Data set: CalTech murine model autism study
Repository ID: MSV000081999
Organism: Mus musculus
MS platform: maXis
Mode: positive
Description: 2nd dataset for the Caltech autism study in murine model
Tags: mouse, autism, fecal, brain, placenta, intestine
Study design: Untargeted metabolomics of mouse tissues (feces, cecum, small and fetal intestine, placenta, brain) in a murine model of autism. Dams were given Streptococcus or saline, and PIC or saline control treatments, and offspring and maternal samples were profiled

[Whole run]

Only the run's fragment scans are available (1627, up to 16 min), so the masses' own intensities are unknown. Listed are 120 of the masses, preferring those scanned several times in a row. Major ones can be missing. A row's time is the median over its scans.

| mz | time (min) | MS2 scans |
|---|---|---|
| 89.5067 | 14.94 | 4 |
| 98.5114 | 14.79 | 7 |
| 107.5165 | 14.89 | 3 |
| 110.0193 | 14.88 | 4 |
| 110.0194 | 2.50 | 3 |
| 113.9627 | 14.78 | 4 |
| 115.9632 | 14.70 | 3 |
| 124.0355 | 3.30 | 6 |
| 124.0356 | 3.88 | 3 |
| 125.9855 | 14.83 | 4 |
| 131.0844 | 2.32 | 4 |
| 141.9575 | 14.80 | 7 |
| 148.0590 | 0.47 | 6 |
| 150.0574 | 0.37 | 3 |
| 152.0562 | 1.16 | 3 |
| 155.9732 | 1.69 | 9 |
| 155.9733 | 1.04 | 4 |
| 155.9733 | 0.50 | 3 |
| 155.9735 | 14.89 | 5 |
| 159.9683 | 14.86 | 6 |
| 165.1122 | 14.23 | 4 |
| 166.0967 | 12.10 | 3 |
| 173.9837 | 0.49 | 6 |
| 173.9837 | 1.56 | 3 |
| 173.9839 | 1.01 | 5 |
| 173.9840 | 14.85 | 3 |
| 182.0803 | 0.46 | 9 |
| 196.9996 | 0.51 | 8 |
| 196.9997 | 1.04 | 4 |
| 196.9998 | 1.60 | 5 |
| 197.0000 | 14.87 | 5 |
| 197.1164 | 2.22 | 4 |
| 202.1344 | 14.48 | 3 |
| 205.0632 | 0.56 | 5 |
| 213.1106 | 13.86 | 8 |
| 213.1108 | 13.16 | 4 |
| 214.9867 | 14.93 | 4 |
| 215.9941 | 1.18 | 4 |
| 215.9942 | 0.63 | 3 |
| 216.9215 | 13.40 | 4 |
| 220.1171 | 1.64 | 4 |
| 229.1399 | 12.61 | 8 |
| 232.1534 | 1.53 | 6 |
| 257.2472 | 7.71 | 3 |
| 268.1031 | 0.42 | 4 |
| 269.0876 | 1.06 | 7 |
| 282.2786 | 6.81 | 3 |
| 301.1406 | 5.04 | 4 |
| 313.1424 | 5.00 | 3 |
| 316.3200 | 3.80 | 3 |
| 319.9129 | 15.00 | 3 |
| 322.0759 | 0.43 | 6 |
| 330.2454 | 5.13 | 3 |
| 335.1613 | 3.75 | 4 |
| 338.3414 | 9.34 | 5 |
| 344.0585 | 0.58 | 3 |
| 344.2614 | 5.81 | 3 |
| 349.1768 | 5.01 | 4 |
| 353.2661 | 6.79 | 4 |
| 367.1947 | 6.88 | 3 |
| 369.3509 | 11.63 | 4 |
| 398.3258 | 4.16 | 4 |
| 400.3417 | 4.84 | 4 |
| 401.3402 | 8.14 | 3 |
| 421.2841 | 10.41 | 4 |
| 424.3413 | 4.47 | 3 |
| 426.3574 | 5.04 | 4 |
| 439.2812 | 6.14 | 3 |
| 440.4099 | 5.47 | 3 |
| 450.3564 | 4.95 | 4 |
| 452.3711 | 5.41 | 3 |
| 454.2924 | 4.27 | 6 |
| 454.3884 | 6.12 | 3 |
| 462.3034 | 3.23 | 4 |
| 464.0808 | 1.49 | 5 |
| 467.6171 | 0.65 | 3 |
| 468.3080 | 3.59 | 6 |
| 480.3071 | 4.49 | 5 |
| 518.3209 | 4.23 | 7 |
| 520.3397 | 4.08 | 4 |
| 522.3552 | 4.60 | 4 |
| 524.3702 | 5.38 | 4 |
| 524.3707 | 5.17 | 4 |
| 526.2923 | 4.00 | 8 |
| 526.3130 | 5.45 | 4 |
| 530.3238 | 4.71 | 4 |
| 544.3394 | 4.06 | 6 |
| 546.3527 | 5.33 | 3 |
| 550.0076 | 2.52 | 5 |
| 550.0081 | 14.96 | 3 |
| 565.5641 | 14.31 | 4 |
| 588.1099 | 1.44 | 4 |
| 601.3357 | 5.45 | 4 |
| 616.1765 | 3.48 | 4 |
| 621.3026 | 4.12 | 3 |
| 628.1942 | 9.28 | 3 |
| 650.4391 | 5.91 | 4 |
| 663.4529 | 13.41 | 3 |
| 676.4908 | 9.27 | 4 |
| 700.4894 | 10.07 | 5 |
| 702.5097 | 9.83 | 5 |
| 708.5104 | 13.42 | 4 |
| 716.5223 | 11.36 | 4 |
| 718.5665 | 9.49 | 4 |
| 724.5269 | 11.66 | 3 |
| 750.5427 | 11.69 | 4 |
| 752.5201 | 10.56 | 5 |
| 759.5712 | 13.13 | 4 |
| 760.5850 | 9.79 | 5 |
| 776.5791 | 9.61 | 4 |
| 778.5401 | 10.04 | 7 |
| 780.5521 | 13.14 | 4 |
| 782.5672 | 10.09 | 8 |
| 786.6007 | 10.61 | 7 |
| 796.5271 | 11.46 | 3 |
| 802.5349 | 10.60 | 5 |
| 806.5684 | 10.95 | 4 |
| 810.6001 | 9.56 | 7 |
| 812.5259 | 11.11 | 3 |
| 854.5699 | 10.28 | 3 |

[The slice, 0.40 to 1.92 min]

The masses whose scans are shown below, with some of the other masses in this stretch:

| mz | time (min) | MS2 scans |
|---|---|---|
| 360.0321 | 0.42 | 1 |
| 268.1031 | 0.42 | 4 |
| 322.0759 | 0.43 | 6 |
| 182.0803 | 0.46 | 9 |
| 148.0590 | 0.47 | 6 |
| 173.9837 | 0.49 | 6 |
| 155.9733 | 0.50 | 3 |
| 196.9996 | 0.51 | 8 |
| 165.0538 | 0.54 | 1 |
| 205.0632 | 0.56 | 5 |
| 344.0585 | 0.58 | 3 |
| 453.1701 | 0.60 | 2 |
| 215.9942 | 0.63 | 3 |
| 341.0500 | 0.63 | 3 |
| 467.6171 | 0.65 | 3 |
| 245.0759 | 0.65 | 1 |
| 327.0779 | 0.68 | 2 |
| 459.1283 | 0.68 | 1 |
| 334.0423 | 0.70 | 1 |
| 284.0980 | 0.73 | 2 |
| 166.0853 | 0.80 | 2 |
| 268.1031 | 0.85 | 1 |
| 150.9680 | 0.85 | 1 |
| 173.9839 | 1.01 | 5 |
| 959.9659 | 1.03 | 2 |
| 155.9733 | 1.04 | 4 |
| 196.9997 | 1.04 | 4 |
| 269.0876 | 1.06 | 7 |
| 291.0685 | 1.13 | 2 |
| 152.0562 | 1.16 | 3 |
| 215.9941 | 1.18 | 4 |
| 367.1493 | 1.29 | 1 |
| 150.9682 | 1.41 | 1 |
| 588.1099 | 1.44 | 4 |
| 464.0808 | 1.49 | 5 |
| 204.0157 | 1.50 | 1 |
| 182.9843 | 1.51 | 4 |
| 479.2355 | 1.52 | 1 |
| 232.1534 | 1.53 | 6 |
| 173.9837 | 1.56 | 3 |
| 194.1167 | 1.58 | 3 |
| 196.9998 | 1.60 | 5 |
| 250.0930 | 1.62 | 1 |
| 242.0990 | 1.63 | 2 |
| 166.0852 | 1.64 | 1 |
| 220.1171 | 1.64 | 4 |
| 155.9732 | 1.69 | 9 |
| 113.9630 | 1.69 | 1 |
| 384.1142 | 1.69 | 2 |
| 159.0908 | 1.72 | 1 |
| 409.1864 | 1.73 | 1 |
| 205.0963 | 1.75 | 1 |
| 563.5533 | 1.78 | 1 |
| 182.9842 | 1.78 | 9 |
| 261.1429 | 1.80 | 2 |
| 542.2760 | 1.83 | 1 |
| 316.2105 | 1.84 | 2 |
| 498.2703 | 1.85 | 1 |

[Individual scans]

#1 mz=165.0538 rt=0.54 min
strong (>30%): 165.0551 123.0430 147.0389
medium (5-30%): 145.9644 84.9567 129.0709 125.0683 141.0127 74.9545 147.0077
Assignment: Precursor loses C2H2O to 123.0430. No confident formula. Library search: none.

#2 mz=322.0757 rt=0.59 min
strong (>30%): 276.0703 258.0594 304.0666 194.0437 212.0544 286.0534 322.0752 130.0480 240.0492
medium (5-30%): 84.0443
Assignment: C11H16NO10+; most likely C11H15NO10 as [M+H]+. No structure assigned. Confidence 0.97. Class: Carboxylic acids and derivatives.
Candidates for C11H15NO10 [M+H]+, with the chance of each: O=C(O)CCC(NC(=O)CC(O)(CC(=O)O)C(=O)O)C(=O)O, p=37% | O=C(O)CCC(NC(=O)C(O)(CC(=O)O)CC(=O)O)C(=O)O, p=11% | NC(CCC(=O)O)C(=O)OC(CC(=O)O)(CC(=O)O)C(=O)O, p=6% | something else, p=46%
Annotated peaks: 322.0752 = C11H16NO10+ precursor | 286.0534 = C11H12NO8+ loss of 2 H2O | 276.0703 = C10H14NO8+ loss of CH2O2 | 258.0594 = C10H12NO7+ loss of CH2O2 + H2O | 240.0492 = C10H10NO6+ | 212.0544 = C9H10NO5+ | 194.0437 = C9H8NO4+ | 130.0480 = C5H8NO3+ | 84.0443 = C4H6NO+

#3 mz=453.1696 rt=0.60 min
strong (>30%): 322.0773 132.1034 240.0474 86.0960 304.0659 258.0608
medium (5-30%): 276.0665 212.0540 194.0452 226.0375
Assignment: Low-mass fragments fit 86.0960 C5H12N+. No confident formula. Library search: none.

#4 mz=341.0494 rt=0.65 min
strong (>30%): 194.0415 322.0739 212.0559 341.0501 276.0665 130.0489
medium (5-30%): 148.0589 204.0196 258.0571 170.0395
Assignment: Low-mass fragments fit 130.0489 C5H8NO3+. No confident formula. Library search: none.

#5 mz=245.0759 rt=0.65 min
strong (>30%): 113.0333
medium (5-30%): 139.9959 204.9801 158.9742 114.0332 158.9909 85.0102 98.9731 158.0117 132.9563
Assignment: Tentative composition C9H13N2O6+. Confidence 0.69.
Annotated peaks: 158.9909 = C5H3O6+ loss of C4H10N2 | 113.0333 = C4H5N2O2+

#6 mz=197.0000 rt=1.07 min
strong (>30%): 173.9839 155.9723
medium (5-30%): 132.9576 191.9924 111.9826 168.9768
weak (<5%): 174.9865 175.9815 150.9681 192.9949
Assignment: Likely inorganic or metal-containing ion. Confidence 0.80.

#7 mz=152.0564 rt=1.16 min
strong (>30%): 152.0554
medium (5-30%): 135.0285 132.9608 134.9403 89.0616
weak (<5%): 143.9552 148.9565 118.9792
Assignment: Ion formula C5H6N5O+; adduct and structure open. A better scan would help confirm this.

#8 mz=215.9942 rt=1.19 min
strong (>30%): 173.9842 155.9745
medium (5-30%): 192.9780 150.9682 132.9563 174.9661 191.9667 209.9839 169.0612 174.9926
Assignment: Likely inorganic or metal-containing ion. Confidence 0.80.

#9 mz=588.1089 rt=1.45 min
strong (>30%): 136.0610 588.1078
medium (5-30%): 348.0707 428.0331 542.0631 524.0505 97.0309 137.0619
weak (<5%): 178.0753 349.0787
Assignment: Tentatively CCOC1OC(COP(=O)(O)OP(=O)(O)OCC2OC(n3cnc4c(N)ncnc43)C(O)C2O)C(O)C1O or a related isomer (C17H27N5O14P2, [M+H]+). Confidence 0.66. Class: Purine nucleotides.
Annotated peaks: 588.1078 = C17H28N5O14P2+ precursor | 542.0631 = C15H22N5O13P2+ loss of C2H6O | 136.0610 = C5H6N5+

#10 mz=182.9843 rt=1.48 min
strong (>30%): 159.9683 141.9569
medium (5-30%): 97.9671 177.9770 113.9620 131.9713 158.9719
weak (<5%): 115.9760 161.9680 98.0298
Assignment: Likely inorganic or metal-containing ion. Confidence 0.80.

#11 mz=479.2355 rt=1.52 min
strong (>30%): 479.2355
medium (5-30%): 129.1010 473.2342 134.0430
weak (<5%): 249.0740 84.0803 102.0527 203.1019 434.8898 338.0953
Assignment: Low-mass fragments fit 84.0803 C5H10N+. No confident formula. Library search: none.

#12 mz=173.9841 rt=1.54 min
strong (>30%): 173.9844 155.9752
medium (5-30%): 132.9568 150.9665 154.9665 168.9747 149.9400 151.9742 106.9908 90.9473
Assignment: Likely inorganic or metal-containing ion. Confidence 0.80.

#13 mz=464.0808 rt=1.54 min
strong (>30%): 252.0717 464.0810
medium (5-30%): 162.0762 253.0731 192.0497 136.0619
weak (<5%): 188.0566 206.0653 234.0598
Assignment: Putatively 2-[[9-[(2S,3S,4R,5R)-3,4-dihydroxy-5-(phosphonooxymethyl)oxolan-2-yl]purin-6-yl]amino]butanedioic acid (C14H18N5O11P, [M+H]+): O=C(O)CC(Nc1ncnc2c1ncn2C1OC(COP(=O)(O)O)C(O)C1O)C(=O)O No standard was run, so an isomer is possible. Belongs to Nucleosides, nucleotides, and analogues / Purine nucleotides.
Annotated peaks: 464.0810 = C14H19N5O11P+ precursor | 162.0762 = C7H8N5+

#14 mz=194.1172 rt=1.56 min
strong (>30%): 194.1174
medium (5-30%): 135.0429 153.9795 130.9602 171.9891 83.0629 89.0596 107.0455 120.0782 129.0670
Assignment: Tentative composition C11H16NO2+.

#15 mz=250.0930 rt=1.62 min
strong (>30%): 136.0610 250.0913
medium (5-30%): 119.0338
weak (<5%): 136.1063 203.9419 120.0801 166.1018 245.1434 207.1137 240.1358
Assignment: C10H12N5O3+; most likely C10H11N5O3 as [M+H]+. No structure assigned. A better scan would help confirm this. Confidence 0.72.
Annotated peaks: 250.0913 = C10H12N5O3+ precursor | 136.0610 = C5H6N5+ | 119.0338 = C5H3N4+

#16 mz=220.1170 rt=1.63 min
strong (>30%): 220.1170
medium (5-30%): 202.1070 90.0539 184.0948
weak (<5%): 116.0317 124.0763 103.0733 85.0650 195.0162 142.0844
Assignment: Likely pantothenic acid, CC(C)(CO)C(O)C(=O)NCCC(=O)O (C9H17NO5, [M+H]+). Confidence 0.89. Class: Organooxygen compounds.
Candidates for C9H17NO5 [M+H]+, with the chance of each: pantothenic acid, CC(C)(CO)C(O)C(=O)NCCC(=O)O, p=89% | something else, p=11%
Annotated peaks: 220.1170 = C9H18NO5+ precursor | 202.1070 = C9H16NO4+ loss of H2O | 184.0948 = C9H14NO3+ loss of 2 H2O | 142.0844 = C7H12NO2+ loss of C2H6O3 | 90.0539 = C3H8NO2+ | 85.0650 = C5H9O+

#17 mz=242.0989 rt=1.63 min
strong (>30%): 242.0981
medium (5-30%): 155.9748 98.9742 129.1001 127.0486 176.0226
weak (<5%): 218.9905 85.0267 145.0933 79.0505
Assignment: Appears at about the same time as scan 16, and the two masses fit one molecule, C9H17NO5, as [M+H]+ there and [M+Na]+ here. That would make the ion C9H17NNaO5+.

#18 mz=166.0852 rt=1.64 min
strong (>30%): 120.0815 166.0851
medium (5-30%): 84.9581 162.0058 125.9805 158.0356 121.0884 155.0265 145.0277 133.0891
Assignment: C9H12NO2+; most likely C9H11NO2 as [M+H]+. No structure assigned.

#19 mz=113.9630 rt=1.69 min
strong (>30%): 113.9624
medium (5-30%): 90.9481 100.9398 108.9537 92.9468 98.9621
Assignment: Likely iron adduct ion: FeC2H4NO+. A better scan would help confirm this. Confidence 0.90.

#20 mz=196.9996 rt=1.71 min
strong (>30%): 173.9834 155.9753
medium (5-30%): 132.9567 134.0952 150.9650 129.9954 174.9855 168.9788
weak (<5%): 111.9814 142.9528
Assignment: Likely inorganic or metal-containing ion. Confidence 0.80.

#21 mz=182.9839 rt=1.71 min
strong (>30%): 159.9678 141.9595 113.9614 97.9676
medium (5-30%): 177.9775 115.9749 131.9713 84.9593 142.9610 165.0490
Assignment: Likely inorganic or metal-containing ion. Confidence 0.80.

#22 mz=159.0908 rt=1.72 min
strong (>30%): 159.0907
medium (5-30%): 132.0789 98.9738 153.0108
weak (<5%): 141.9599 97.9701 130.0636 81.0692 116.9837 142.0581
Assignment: Tentative composition C10H11N2+. Confidence 0.68.
Annotated peaks: 159.0907 = C10H11N2+ precursor | 132.0789 = C9H10N+ loss of HCN | 130.0636 = C9H8N+ loss of CH3N | 81.0692 = C6H9+ loss of C4H2N2

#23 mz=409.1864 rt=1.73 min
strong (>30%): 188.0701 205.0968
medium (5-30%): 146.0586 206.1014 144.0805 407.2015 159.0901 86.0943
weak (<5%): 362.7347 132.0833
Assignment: Ion formula C22H25N4O4+; adduct and structure open. Confidence 0.99. Class: Indoles and derivatives.
Annotated peaks: 205.0968 = C11H13N2O2+ | 188.0701 = C11H10NO2+ | 159.0901 = C10H11N2+ | 146.0586 = C9H8NO+ | 144.0805 = C10H10N+

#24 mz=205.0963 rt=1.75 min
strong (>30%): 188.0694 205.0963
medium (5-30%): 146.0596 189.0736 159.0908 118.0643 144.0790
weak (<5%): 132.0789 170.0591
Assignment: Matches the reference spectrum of Tryptophan. Formula C11H12N2O2, ion [M+H]+, structure NC(Cc1c[nH]c2ccccc12)C(=O)O. Ambiguous: O=C(O)CNCc1c[nH]c2ccccc12 fits too. Compound class: Organoheterocyclic compounds / Indoles and derivatives.
Annotated peaks: 205.0963 = C11H13N2O2+ precursor | 188.0694 = C11H10NO2+ loss of NH3 | 170.0591 = C11H8NO+ loss of H2O + NH3 | 159.0908 = C10H11N2+ loss of CH2O2 | 146.0596 = C9H8NO+ loss of C2H5NO | 144.0790 = C10H10N+ loss of CH3NO2 | 132.0789 = C9H10N+ loss of C2H3NO2 | 118.0643 = C8H8N+ loss of C3H5NO2

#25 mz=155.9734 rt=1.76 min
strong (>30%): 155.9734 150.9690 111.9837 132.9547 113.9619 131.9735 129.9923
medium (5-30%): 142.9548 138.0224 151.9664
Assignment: Likely inorganic or metal-containing ion. Confidence 0.80.

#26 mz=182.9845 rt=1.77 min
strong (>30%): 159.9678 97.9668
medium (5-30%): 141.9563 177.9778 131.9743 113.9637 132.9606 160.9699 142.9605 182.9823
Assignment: Likely inorganic or metal-containing ion. Confidence 0.80.

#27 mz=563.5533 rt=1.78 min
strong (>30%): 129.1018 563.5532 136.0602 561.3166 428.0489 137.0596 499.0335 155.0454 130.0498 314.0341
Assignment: Low-mass fragments fit 130.0498 C5H8NO3+, 129.1018 C6H13N2O+. No confident formula. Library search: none.

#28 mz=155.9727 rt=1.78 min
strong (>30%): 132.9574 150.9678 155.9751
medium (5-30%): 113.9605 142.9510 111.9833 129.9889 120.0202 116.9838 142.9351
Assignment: Likely inorganic or metal-containing ion. Confidence 0.80.

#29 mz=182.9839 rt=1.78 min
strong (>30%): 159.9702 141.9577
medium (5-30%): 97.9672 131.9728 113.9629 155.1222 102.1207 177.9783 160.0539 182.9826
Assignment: Likely inorganic or metal-containing ion. Confidence 0.80.

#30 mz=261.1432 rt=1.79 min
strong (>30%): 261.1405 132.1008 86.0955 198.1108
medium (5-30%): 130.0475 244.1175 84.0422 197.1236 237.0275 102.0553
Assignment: Precursor loses C5H7NO3 to 132.1008. Tentative formulas, best first: C11H21N2O5+ 0.92. If right, neutral C11H20N2O5, [M+H]+. Assuming C11H21N2O5+: assigned product ions: 244.1175 C11H18NO5+, 198.1108 C10H16NO3+, 132.1008 C6H14NO2+, 102.0553 C4H8NO2+, 86.0955 C5H12N+. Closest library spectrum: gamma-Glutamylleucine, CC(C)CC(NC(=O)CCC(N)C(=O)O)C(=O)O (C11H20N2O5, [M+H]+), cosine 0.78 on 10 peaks; too weak to name it.

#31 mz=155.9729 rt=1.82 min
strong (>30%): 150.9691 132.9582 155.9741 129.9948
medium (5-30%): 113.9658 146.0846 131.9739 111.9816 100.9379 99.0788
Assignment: Likely inorganic or metal-containing ion. Confidence 0.80.

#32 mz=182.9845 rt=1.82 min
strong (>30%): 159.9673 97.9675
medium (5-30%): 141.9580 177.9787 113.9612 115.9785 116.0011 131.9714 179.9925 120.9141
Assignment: Likely inorganic or metal-containing ion. Confidence 0.80.

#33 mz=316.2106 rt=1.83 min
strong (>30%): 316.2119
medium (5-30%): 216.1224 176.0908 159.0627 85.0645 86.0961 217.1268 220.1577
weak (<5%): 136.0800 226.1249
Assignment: C16H30NO5+; most likely C16H29NO5 as [M+H]+. No structure assigned. Confidence 0.79.
Candidates for C16H29NO5 [M+H]+, with the chance of each: COC(=O)CCC(=O)OCCN1C(C)(C)CC(O)CC1(C)C, p=39% | C=C(CC(=O)OC)OOCCN1C(C)(C)CC(O)CC1(C)C, p=19% | something else, p=42%
Annotated peaks: 316.2119 = C16H30NO5+ precursor | 216.1224 = C10H18NO4+ | 176.0908 = C7H14NO4+ | 86.0961 = C5H12N+ | 85.0645 = C5H9O+

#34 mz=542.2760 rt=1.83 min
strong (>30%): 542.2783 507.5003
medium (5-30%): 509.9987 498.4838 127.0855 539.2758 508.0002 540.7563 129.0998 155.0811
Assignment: No confident formula. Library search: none.

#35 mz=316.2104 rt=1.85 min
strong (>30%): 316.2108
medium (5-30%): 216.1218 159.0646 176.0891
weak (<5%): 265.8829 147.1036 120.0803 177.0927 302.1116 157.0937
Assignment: C16H30NO5+; most likely C16H29NO5 as [M+H]+. No structure assigned. A better scan would help confirm this. Confidence 0.76.
Candidates for C16H29NO5 [M+H]+, with the chance of each: COC(=O)CCC(=O)OCCN1C(C)(C)CC(O)CC1(C)C, p=28% | C=C(CC(=O)OC)OOCCN1C(C)(C)CC(O)CC1(C)C, p=15% | something else, p=57%
Annotated peaks: 316.2108 = C16H30NO5+ precursor | 216.1218 = C10H18NO4+ | 159.0646 = C7H11O4+ | 147.1036 = C10H13N+• | 120.0803 = C8H10N+

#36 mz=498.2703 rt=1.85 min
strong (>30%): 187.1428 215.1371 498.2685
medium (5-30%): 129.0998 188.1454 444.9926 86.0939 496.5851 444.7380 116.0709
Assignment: Low-mass fragments fit 116.0709 C5H10NO2+. No confident formula. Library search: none.

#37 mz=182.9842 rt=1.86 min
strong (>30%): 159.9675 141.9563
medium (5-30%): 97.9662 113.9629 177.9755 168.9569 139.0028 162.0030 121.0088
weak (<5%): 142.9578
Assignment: Likely inorganic or metal-containing ion. Confidence 0.80.

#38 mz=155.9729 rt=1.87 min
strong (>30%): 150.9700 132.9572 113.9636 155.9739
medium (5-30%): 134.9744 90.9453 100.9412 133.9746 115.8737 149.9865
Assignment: Likely inorganic or metal-containing ion. Confidence 0.80.

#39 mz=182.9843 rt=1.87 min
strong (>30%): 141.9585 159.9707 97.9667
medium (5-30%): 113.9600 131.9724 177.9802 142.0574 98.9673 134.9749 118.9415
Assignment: Likely inorganic or metal-containing ion. Confidence 0.80.

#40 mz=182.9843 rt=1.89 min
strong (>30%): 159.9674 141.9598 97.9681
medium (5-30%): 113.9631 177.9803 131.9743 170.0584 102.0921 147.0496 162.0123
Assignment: Likely inorganic or metal-containing ion. Confidence 0.80.

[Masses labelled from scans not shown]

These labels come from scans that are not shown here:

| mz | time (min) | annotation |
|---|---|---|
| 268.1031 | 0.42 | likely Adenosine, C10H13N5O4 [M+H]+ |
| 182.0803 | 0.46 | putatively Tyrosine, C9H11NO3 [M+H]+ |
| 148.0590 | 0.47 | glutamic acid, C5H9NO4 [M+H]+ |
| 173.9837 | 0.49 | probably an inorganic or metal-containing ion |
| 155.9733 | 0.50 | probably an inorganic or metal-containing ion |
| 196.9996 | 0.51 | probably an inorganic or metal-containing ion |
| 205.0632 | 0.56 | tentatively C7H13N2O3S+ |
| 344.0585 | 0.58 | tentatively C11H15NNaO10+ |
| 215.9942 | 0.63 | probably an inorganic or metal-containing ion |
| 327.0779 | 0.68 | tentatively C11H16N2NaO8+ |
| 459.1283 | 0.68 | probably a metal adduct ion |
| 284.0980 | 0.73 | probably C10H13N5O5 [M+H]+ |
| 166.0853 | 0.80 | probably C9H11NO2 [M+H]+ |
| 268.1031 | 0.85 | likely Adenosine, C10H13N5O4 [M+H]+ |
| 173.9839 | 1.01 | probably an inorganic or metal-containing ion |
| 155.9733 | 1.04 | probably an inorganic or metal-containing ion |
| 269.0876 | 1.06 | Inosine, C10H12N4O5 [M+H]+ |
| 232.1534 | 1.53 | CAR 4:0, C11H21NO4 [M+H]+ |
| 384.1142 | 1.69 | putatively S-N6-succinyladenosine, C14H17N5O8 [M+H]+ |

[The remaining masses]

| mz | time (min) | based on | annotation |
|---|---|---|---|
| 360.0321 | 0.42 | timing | probably [M+K]+ of the molecule that gives 322.0759 (C11H15NO10) |
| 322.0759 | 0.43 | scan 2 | probably C11H15NO10 [M+H]+ |
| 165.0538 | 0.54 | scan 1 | not assigned |
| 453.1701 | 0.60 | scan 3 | not assigned |
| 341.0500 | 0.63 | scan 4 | not assigned |
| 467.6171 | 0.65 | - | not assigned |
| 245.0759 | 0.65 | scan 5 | tentatively C9H13N2O6+ |
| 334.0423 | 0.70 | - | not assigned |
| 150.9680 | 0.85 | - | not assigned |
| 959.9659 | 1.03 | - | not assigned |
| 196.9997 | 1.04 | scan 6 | probably an inorganic or metal-containing ion |
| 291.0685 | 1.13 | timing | probably [M+Na]+ of the molecule that gives 269.0876 (Inosine) |
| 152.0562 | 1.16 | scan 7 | probably C5H6N5O+ |
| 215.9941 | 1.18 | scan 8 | probably an inorganic or metal-containing ion |
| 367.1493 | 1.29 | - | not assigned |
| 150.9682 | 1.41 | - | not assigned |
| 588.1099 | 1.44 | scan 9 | tentatively CCOC1OC(COP(=O)(O)OP(=O)(O)OCC2OC(n3cnc4c(N)ncnc43)C(O)C2O)C(O)C1O or an isomer, C17H27N5O14P2 [M+H]+ |
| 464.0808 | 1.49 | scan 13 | putatively 2-[[9-[(2S,3S,4R,5R)-3,4-dihydroxy-5-(phosphonooxymethyl)oxolan-2-yl]purin-6-yl]amino]butanedioic acid, C14H18N5O11P [M+H]+ |
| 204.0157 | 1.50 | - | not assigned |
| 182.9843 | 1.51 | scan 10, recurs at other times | probably an inorganic or metal-containing ion (perhaps background, or a peak's tail) |
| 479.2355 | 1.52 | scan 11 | not assigned |
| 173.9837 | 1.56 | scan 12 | probably an inorganic or metal-containing ion |
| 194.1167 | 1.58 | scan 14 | tentatively C11H16NO2+ |
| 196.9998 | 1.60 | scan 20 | probably an inorganic or metal-containing ion |
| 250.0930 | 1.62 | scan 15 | probably C10H11N5O3 [M+H]+ |
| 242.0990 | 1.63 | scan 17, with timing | probably [M+Na]+ of the molecule that gives 220.1171 (likely pantothenic acid) |
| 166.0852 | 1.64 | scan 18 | probably C9H11NO2 [M+H]+ |
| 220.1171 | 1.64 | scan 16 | likely pantothenic acid, C9H17NO5 [M+H]+ |
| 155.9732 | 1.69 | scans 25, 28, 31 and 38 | probably an inorganic or metal-containing ion |
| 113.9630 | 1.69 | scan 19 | probably an iron adduct ion |
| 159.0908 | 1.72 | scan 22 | tentatively C10H11N2+ |
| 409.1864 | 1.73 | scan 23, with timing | probably [2M+H]+ of the molecule that gives 205.0963 (putatively Tryptophan or an isomer) |
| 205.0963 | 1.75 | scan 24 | putatively Tryptophan or an isomer, C11H12N2O2 [M+H]+ |
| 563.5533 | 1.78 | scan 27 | not assigned |
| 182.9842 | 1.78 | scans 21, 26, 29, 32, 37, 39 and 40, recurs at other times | probably an inorganic or metal-containing ion (perhaps background, or a peak's tail) |
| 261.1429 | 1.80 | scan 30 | not assigned |
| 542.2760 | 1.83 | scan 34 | not assigned |
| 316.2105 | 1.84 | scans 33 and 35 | probably C16H29NO5 [M+H]+ |
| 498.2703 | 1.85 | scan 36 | not assigned |

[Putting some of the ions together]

- At 0.43 min, 2 masses probably come from one molecule, C11H15NO10: 322.0759 [M+H]+ and 360.0321 [M+K]+.
- At 1.06 min, 2 masses probably come from one molecule, Inosine (C10H12N4O5): 269.0876 [M+H]+ and 291.0685 [M+Na]+.
- At 1.64 min, 2 masses probably come from one molecule, likely pantothenic acid (C9H17NO5): 220.1171 [M+H]+ and 242.0990 [M+Na]+.
- At 1.75 min, 2 masses probably come from one molecule, putatively Tryptophan or an isomer (C11H12N2O2): 205.0963 [M+H]+ and 409.1864 [2M+H]+.